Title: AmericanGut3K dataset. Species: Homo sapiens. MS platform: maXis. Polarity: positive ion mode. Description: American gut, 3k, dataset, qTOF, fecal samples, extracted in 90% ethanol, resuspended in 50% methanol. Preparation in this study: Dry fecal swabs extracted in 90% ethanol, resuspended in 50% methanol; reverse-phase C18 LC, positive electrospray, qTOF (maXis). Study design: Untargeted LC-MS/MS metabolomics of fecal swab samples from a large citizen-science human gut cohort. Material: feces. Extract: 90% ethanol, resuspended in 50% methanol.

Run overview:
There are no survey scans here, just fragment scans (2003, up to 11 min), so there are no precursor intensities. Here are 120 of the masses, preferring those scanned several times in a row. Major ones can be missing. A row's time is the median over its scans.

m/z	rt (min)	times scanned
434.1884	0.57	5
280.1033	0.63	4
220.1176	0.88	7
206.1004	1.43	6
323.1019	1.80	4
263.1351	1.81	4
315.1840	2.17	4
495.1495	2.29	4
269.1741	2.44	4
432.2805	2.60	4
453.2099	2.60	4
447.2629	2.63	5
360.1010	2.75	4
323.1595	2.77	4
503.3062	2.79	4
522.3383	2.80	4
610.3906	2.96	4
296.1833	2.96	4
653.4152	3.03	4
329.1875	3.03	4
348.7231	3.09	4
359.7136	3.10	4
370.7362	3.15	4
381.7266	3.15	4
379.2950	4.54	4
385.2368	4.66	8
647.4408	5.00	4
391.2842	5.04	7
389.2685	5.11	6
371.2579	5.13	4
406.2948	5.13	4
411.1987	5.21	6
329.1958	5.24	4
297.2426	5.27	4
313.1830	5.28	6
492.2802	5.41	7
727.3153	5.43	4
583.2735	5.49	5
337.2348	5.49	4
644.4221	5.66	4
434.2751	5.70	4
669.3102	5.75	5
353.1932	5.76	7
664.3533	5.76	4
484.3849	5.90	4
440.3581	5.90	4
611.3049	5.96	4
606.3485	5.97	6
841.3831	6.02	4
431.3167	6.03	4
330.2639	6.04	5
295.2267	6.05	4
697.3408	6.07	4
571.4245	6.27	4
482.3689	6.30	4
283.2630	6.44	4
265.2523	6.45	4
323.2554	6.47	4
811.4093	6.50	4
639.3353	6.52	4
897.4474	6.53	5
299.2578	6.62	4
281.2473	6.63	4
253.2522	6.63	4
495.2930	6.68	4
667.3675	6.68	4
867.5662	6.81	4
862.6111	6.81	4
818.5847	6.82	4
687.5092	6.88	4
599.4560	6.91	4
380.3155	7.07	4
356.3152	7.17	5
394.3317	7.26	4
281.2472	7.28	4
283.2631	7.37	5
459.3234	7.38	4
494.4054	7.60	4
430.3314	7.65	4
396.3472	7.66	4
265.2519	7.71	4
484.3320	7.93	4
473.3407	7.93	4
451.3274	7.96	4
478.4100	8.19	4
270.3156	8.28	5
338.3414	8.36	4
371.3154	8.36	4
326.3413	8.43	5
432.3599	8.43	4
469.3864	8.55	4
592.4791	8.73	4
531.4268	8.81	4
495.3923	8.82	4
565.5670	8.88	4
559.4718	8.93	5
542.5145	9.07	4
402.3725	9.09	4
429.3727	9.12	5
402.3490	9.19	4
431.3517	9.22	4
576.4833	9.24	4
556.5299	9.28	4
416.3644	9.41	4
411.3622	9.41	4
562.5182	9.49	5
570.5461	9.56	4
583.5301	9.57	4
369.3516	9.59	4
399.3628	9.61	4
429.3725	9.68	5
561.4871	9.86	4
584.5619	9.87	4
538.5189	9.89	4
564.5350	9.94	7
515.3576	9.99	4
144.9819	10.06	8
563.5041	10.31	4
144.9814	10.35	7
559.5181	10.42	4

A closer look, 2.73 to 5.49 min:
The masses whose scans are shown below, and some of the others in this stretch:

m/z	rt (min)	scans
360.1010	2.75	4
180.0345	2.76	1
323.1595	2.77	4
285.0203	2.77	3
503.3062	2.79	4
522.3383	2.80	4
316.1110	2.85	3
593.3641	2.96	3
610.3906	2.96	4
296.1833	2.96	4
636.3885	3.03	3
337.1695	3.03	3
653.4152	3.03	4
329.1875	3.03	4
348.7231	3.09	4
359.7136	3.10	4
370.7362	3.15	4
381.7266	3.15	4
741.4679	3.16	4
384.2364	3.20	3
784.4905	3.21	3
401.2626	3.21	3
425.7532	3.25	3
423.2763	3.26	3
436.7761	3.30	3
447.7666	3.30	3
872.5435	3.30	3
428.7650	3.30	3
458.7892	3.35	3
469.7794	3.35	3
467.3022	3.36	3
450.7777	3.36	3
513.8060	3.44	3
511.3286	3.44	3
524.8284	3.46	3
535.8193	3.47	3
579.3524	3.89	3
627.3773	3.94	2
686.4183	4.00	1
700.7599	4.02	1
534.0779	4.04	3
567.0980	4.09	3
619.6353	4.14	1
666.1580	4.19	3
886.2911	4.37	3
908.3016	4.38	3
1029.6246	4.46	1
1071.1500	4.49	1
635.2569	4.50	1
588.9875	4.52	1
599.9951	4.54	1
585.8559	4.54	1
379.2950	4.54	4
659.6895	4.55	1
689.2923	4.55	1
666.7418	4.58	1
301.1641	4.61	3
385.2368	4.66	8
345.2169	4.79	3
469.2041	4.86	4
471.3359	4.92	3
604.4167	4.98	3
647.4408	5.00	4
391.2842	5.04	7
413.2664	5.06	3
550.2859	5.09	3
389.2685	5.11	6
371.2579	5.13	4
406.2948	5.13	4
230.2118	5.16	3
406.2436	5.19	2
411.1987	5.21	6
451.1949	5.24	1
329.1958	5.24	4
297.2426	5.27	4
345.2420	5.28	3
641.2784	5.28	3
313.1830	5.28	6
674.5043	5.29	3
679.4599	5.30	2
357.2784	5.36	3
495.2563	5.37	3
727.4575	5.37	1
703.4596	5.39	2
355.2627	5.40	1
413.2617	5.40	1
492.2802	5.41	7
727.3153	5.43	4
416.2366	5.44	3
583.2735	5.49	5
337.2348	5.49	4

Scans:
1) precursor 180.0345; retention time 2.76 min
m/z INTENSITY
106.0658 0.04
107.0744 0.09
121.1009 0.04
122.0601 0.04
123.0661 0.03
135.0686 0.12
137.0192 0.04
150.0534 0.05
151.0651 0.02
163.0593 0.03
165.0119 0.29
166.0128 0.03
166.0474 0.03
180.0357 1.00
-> Unassigned.

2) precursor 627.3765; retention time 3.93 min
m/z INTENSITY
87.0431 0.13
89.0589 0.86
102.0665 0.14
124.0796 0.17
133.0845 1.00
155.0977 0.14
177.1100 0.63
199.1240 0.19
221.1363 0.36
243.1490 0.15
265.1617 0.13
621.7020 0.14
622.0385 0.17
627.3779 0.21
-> Not annotated.

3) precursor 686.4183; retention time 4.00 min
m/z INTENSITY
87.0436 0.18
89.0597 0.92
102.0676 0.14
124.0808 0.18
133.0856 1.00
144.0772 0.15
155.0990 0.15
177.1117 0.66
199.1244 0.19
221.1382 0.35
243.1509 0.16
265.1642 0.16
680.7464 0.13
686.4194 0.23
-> By mass alone: 89.0597 C4H9O2+, 87.0436 C4H7O2+. Commonly read as 89.0597 (polyethylene glycol unit), though other structures fit.

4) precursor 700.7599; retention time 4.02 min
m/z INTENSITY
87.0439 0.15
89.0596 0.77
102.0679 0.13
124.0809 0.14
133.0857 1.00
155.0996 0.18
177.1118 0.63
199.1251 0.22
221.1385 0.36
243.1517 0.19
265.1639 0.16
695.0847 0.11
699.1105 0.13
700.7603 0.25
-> By mass alone: 89.0596 C4H9O2+, 87.0439 C4H7O2+. Commonly read as 89.0596 (polyethylene glycol unit), though other structures fit.

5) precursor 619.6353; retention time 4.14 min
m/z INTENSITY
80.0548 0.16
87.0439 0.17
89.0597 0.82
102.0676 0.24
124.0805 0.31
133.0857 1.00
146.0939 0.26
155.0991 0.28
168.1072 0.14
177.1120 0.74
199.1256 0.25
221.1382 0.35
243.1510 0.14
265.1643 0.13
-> By mass alone: 89.0597 C4H9O2+, 87.0439 C4H7O2+. Commonly read as 89.0597 (polyethylene glycol unit), though other structures fit.

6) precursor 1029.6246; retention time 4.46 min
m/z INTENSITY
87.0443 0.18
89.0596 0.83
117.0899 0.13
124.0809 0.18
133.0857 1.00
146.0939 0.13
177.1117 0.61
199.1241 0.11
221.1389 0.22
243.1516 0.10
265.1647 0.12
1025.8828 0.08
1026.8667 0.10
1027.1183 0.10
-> By mass alone: 89.0596 C4H9O2+, 87.0443 C4H7O2+. Commonly read as 89.0596 (polyethylene glycol unit), though other structures fit.

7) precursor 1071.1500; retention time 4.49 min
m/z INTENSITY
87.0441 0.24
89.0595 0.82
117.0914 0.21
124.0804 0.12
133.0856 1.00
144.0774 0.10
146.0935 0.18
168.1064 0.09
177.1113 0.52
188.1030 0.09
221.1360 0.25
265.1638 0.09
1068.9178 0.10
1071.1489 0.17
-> By mass alone: 89.0595 C4H9O2+, 87.0441 C4H7O2+. Commonly read as 89.0595 (polyethylene glycol unit), though other structures fit.

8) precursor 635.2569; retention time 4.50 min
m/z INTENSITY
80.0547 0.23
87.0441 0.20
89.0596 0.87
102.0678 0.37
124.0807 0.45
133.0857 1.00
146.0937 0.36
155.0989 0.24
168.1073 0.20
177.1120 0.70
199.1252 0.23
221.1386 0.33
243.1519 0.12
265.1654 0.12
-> By mass alone: 89.0596 C4H9O2+, 87.0441 C4H7O2+. Commonly read as 89.0596 (polyethylene glycol unit), though other structures fit.

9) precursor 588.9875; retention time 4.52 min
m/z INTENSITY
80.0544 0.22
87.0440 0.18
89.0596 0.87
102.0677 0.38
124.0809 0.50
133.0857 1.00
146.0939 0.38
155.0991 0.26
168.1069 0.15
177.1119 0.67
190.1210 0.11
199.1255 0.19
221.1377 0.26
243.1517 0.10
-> By mass alone: 89.0596 C4H9O2+, 87.0440 C4H7O2+. Commonly read as 89.0596 (polyethylene glycol unit), though other structures fit.

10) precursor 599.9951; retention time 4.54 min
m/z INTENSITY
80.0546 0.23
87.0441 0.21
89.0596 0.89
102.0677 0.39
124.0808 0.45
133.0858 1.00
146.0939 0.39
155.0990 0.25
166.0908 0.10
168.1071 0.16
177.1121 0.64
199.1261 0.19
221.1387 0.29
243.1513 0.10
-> By mass alone: 89.0596 C4H9O2+, 87.0441 C4H7O2+. Commonly read as 89.0596 (polyethylene glycol unit), though other structures fit.

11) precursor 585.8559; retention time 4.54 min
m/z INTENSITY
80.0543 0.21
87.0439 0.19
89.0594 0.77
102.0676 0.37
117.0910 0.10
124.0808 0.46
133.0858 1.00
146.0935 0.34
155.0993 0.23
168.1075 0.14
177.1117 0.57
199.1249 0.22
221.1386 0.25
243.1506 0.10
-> By mass alone: 117.0910 C6H13O2+, 89.0594 C4H9O2+, 87.0439 C4H7O2+. Commonly read as 89.0594 (polyethylene glycol unit), though other structures fit.

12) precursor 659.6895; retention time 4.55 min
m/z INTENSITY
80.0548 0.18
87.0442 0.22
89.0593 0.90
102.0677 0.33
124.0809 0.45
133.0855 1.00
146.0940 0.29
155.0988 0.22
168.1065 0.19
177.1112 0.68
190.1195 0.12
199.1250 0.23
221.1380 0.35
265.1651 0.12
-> By mass alone: 89.0593 C4H9O2+, 87.0442 C4H7O2+. Commonly read as 89.0593 (polyethylene glycol unit), though other structures fit.

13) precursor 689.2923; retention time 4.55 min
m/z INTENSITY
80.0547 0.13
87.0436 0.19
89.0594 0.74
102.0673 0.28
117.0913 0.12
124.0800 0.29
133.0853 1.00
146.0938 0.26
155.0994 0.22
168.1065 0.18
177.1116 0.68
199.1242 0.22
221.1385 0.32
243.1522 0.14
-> By mass alone: 117.0913 C6H13O2+, 89.0594 C4H9O2+, 87.0436 C4H7O2+. Commonly read as 89.0594 (polyethylene glycol unit), though other structures fit.

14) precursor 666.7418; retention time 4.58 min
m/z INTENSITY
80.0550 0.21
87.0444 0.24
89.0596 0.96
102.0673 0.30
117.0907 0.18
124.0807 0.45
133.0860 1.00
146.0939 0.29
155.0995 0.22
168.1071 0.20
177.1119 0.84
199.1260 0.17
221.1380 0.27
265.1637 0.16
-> By mass alone: 117.0907 C6H13O2+, 89.0596 C4H9O2+. Commonly read as 89.0596 (polyethylene glycol unit), though other structures fit.

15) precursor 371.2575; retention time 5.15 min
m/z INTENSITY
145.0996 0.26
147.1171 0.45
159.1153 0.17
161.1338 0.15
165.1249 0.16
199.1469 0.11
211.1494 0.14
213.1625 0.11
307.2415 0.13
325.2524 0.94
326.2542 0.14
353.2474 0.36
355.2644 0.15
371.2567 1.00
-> Ion formula C24H35O3+; adduct and structure open. Possibly formed in the source.
Assigned peaks:
  147.1171: C11H15+
  199.1469: C15H19+
  213.1625: C16H21+
  307.2415: C23H31+
  325.2524: C23H33O+
  353.2474: C24H33O2+
  371.2567: precursor

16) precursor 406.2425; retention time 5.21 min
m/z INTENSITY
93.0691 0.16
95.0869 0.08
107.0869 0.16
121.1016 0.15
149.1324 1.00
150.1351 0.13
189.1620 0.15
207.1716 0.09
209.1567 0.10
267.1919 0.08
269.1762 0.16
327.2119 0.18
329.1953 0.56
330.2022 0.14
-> Ion formula probably C19H36NO8+. This scan alone may not settle the call.
Assigned peaks:
  93.0691: C7H9+
  121.1016: C9H13+
  149.1324: C11H17+
  269.1762: C18H23NO+•
  329.1953: C17H29O6+

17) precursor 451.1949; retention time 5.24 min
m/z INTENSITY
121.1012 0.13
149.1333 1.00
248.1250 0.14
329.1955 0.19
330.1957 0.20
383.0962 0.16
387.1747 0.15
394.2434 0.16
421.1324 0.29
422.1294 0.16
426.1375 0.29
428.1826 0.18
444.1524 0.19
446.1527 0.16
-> Ion formula probably C24H32FO5S+. Much of the strong signal is not assigned to this ion.

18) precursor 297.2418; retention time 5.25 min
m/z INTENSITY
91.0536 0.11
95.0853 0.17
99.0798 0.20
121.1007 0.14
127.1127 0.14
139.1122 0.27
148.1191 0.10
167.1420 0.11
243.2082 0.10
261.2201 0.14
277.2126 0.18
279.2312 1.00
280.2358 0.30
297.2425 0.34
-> Ion formula C18H33O3+; adduct and structure open. Class: Fatty Acyls.
Assigned peaks:
  91.0536: C7H7+
  95.0853: C7H11+
  99.0798: C6H11O+
  121.1007: C9H13+
  139.1122: C9H15O+
  167.1420: C11H19O+
  261.2201: C18H29O+
  279.2312: C18H31O2+
  297.2425: precursor

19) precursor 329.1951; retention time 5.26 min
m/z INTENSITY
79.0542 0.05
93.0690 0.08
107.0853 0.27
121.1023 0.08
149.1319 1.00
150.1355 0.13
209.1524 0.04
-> Likely formula C17H28O6 ([M+H]+, ion C17H29O6+). Class: Carboxylic acids and derivatives.
Assigned peaks:
  79.0542: C6H7+
  93.0690: C7H9+
  107.0853: C8H11+
  149.1319: C11H17+
  209.1524: C13H21O2+

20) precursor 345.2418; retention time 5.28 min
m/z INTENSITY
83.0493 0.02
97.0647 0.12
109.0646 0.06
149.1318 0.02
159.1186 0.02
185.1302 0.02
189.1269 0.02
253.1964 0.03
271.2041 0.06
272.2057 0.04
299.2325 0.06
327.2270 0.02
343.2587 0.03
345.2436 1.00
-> Tentatively Testosterone propionate, CCC(=O)OC1CCC2C3CCC4=CC(=O)CCC4(C)C3CCC12C or a related isomer (C22H32O3, [M+H]+).

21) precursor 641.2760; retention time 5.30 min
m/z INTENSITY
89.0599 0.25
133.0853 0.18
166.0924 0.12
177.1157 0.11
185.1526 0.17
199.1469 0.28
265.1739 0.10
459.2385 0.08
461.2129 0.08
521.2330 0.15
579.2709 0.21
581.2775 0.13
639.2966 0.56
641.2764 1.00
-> Precursor loses C6H12O6 to 461.2129. By mass alone: 89.0599 C4H9O2+. Commonly read as 89.0599 (polyethylene glycol unit), though other structures fit.

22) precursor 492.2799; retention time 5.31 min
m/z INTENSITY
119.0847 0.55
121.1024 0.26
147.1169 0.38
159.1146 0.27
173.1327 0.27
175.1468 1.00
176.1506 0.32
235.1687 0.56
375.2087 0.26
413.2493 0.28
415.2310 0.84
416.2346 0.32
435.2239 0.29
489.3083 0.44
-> Ion formula C23H42NO10+; adduct and structure open. This scan alone may not settle the call.

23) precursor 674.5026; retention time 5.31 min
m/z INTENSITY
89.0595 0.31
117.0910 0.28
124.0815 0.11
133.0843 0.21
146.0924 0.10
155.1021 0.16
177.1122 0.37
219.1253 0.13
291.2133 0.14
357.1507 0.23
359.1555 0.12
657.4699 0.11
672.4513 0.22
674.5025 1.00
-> Ion formula C33H72NO12+; adduct and structure open. This scan alone may not settle the call.

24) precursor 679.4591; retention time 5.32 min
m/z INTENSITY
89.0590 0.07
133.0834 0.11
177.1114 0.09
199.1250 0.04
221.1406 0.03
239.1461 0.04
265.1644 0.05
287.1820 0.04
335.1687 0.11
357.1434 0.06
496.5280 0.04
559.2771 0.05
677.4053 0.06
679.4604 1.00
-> Ion formula C33H68NaO12+; adduct and structure open. This ion alone may not settle the call.

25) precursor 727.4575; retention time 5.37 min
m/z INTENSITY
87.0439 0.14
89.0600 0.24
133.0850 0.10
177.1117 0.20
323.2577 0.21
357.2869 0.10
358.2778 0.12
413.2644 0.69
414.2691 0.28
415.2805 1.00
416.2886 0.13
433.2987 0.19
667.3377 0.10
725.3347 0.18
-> By mass alone: 89.0600 C4H9O2+, 87.0439 C4H7O2+. Commonly read as 89.0600 (polyethylene glycol unit), though other structures fit.

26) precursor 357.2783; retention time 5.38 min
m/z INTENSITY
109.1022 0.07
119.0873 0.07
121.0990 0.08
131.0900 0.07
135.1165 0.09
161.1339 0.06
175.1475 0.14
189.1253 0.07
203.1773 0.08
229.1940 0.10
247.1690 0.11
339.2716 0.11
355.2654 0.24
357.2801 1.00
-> Ion formula C24H37O2+; adduct and structure open.

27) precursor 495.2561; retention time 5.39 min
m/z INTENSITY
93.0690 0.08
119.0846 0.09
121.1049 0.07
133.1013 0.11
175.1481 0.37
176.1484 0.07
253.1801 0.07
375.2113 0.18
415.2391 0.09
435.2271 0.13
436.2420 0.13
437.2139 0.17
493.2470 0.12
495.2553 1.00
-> Ion formula probably C24H40NaO9+.

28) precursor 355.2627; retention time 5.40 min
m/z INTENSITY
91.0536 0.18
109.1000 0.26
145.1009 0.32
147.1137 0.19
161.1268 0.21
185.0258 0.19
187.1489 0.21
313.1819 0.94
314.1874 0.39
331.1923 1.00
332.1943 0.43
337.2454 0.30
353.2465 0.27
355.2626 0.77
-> Ion formula probably C24H35O2+. This scan alone may not settle the call. Much of the strong signal is not assigned to this ion.

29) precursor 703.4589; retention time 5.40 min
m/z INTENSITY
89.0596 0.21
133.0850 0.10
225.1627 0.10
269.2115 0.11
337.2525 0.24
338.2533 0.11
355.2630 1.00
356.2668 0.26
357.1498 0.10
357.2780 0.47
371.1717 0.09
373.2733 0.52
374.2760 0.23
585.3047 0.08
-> By mass alone: 89.0596 C4H9O2+. Commonly read as 89.0596 (polyethylene glycol unit), though other structures fit.

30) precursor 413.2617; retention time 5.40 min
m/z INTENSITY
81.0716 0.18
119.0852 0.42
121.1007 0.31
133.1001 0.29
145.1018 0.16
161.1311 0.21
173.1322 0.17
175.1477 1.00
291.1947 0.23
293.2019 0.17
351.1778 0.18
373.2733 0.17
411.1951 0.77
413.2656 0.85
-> By mass alone: 173.1322 C13H17+, 121.1007 C9H13+, 119.0852 C9H11+.

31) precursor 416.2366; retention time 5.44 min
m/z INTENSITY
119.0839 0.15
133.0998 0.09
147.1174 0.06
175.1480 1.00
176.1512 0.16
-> [M+H]+ of C23H33N3O2S; best candidate, uncertain: Cc1cc(C(C)(C)C)cc(C)c1CN1CCN(c2ccc(S(N)(=O)=O)cc2)CC1.
Chance of each structure for C23H33N3O2S [M+H]+:
  Cc1cc(C(C)(C)C)cc(C)c1CN1CCN(c2ccc(S(N)(=O)=O)cc2)CC1 0.51
  something else 0.49
Assigned peaks:
  147.1174: C11H15+
  175.1480: C13H19+

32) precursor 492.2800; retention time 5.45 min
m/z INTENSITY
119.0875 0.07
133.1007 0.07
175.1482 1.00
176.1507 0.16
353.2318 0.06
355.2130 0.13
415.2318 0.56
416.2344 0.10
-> Likely formula C23H38O10 ([M+NH4]+, ion C23H42NO10+).
Chance of each structure for C23H38O10 [M+NH4]+:
  (4,6,7,9-tetraacetyloxy-5-propyldecan-2-yl) acetate, CCCC(C(CC(C)OC(C)=O)OC(C)=O)C(OC(C)=O)C(CC(C)OC(C)=O)OC(C)=O 0.09
  CCCC(CC(CC(CC(CC(C)OC(C)=O)OC(C)=O)OC(C)=O)OC(C)=O)OC(C)=O (in silico) 0.05
  something else 0.86
Assigned peaks:
  175.1482: C13H19+
  353.2318: C20H33O5+
  355.2130: C22H29NO3+•
  415.2318: C21H35O8+

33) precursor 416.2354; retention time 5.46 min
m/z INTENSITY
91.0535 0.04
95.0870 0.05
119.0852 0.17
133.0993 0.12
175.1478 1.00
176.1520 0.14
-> [M+H]+ of C23H33N3O2S; best candidate, uncertain: Cc1cc(C(C)(C)C)cc(C)c1CN1CCN(c2ccc(S(N)(=O)=O)cc2)CC1.
Chance of each structure for C23H33N3O2S [M+H]+:
  Cc1cc(C(C)(C)C)cc(C)c1CN1CCN(c2ccc(S(N)(=O)=O)cc2)CC1 0.51
  something else 0.49
Assigned peaks:
  91.0535: C7H7+
  119.0852: C9H11+
  175.1478: C13H19+

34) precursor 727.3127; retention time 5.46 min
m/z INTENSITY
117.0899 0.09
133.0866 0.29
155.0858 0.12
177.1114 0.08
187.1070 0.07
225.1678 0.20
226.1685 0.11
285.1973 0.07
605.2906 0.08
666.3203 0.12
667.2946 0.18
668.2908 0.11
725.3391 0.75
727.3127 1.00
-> Ion formula probably C33H52NaO16+. This ion alone may not settle the call.
Assigned peaks:
  117.0899: C6H13O2+
  155.0858: C12H11+
  605.2906: C30H46NaO11+
  666.3203: C32H51NaO13+•
  727.3127: precursor

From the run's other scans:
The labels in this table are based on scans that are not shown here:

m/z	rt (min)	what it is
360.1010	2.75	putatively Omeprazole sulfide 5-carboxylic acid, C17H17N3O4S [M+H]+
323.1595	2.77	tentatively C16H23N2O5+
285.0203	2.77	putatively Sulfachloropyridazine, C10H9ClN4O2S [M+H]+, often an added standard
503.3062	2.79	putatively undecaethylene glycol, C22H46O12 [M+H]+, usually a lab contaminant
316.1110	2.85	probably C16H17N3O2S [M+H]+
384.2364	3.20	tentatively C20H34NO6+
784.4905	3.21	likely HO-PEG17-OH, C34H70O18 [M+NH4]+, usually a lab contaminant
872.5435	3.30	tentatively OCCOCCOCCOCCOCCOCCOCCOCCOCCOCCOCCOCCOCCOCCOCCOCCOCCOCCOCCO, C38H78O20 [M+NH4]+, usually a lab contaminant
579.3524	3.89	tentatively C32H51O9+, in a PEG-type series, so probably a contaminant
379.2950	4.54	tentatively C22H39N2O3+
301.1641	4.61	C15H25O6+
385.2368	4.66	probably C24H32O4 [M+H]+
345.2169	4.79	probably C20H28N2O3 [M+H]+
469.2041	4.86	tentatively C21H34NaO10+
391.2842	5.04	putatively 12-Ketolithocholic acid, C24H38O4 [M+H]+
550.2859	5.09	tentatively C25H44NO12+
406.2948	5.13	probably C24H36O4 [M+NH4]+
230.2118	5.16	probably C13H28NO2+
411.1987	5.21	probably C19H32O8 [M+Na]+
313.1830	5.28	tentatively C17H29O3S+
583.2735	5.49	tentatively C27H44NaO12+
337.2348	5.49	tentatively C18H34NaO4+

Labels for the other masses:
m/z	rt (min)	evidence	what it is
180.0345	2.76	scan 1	unlabelled
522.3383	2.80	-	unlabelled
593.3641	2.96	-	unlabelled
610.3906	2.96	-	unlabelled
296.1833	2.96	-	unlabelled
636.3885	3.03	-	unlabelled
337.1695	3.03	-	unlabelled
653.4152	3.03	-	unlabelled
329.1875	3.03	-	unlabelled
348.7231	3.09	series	probably a PEG-type polymer or detergent, in a series with steps of C2H4O
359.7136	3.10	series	probably a PEG-type polymer or detergent, in a series with steps of C2H4O
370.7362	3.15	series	probably a PEG-type polymer or detergent, in a series with steps of C2H4O
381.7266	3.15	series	probably a PEG-type polymer or detergent, in a series with steps of C2H4O
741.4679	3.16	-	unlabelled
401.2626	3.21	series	probably a PEG-type polymer or detergent, in a series with steps of C2H4O
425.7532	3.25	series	probably a PEG-type polymer or detergent, in a series with steps of C2H4O
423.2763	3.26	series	probably a PEG-type polymer or detergent, in a series with steps of C2H4O
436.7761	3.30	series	probably a PEG-type polymer or detergent, in a series with steps of C2H4O
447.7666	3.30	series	probably a PEG-type polymer or detergent, in a series with steps of C2H4O
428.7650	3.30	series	probably a PEG-type polymer or detergent, in a series with steps of C2H4O
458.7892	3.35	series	probably a PEG-type polymer or detergent, in a series with steps of C2H4O
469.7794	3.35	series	probably a PEG-type polymer or detergent, in a series with steps of C2H4O
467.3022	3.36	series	probably a PEG-type polymer or detergent, in a series with steps of C2H4O
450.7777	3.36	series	probably a PEG-type polymer or detergent, in a series with steps of C2H4O
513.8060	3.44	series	probably a PEG-type polymer or detergent, in a series with steps of C2H4O
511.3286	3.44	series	probably a PEG-type polymer or detergent, in a series with steps of C2H4O
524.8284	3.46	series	probably a PEG-type polymer or detergent, in a series with steps of C2H4O
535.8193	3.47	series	probably a PEG-type polymer or detergent, in a series with steps of C2H4O
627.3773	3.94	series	probably a PEG-type polymer or detergent, in a series with steps of C2H4O
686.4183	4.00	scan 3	unlabelled
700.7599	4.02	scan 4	unlabelled
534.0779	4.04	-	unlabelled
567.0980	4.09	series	probably a PEG-type polymer or detergent, in a series with steps of C2H4O
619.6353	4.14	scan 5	unlabelled
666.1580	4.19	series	probably a PEG-type polymer or detergent, in a series with steps of C2H4O
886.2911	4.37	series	probably a PEG-type polymer or detergent, in a series with steps of C2H4O
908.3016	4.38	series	probably a PEG-type polymer or detergent, in a series with steps of C2H4O
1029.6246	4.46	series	probably a PEG-type polymer or detergent, in a series with steps of C2H4O
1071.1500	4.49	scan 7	unlabelled
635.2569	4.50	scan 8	unlabelled
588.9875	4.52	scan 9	unlabelled
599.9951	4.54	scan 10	unlabelled
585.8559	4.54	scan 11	unlabelled
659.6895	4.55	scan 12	unlabelled
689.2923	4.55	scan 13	unlabelled
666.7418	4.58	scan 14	unlabelled
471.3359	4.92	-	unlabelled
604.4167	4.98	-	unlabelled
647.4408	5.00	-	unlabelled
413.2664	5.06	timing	probably [M+Na]+ of the molecule that gives 391.2842 (putatively 12-Ketolithocholic acid)
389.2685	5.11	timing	probably [M+H]+ of the molecule that gives 406.2948 (C24H36O4)
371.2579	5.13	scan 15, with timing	probably [M+H-H2O]+ of the molecule that gives 406.2948 (C24H36O4)
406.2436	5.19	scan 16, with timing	probably [M+NH4]+ of the molecule that gives 411.1987 (C19H32O8)
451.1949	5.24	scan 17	tentatively C24H32FO5S+ (the spectrum may be mixed)
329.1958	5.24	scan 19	probably C17H28O6 [M+H]+
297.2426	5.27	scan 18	C18H33O3+
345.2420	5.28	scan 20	tentatively Testosterone propionate or an isomer, C22H32O3 [M+H]+
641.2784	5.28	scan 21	unlabelled
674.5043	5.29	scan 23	probably C33H72NO12+
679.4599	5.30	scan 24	probably C33H68NaO12+
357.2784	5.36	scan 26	probably C24H37O2+
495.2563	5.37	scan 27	tentatively C24H40NaO9+
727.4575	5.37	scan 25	unlabelled
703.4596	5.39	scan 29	unlabelled
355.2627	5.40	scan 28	tentatively C24H35O2+ (the spectrum may be mixed)
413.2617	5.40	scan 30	unlabelled
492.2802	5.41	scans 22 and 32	probably C23H38O10 [M+NH4]+
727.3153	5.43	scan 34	tentatively C33H52NaO16+
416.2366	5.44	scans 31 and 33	tentatively Cc1cc(C(C)(C)C)cc(C)c1CN1CCN(c2ccc(S(N)(=O)=O)cc2)CC1, C23H33N3O2S [M+H]+

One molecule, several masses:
- At 5.04 min, 2 masses probably come from one molecule, putatively 12-Ketolithocholic acid (C24H38O4): 391.2842 [M+H]+ and 413.2664 [M+Na]+.
- At 5.13 min, 3 masses probably come from one molecule, C24H36O4: 406.2948 [M+NH4]+, 389.2685 [M+H]+ and 371.2579 [M+H-H2O]+.
- At 5.21 min, 2 masses probably come from one molecule, C19H32O8: 411.1987 [M+Na]+ and 406.2436 [M+NH4]+.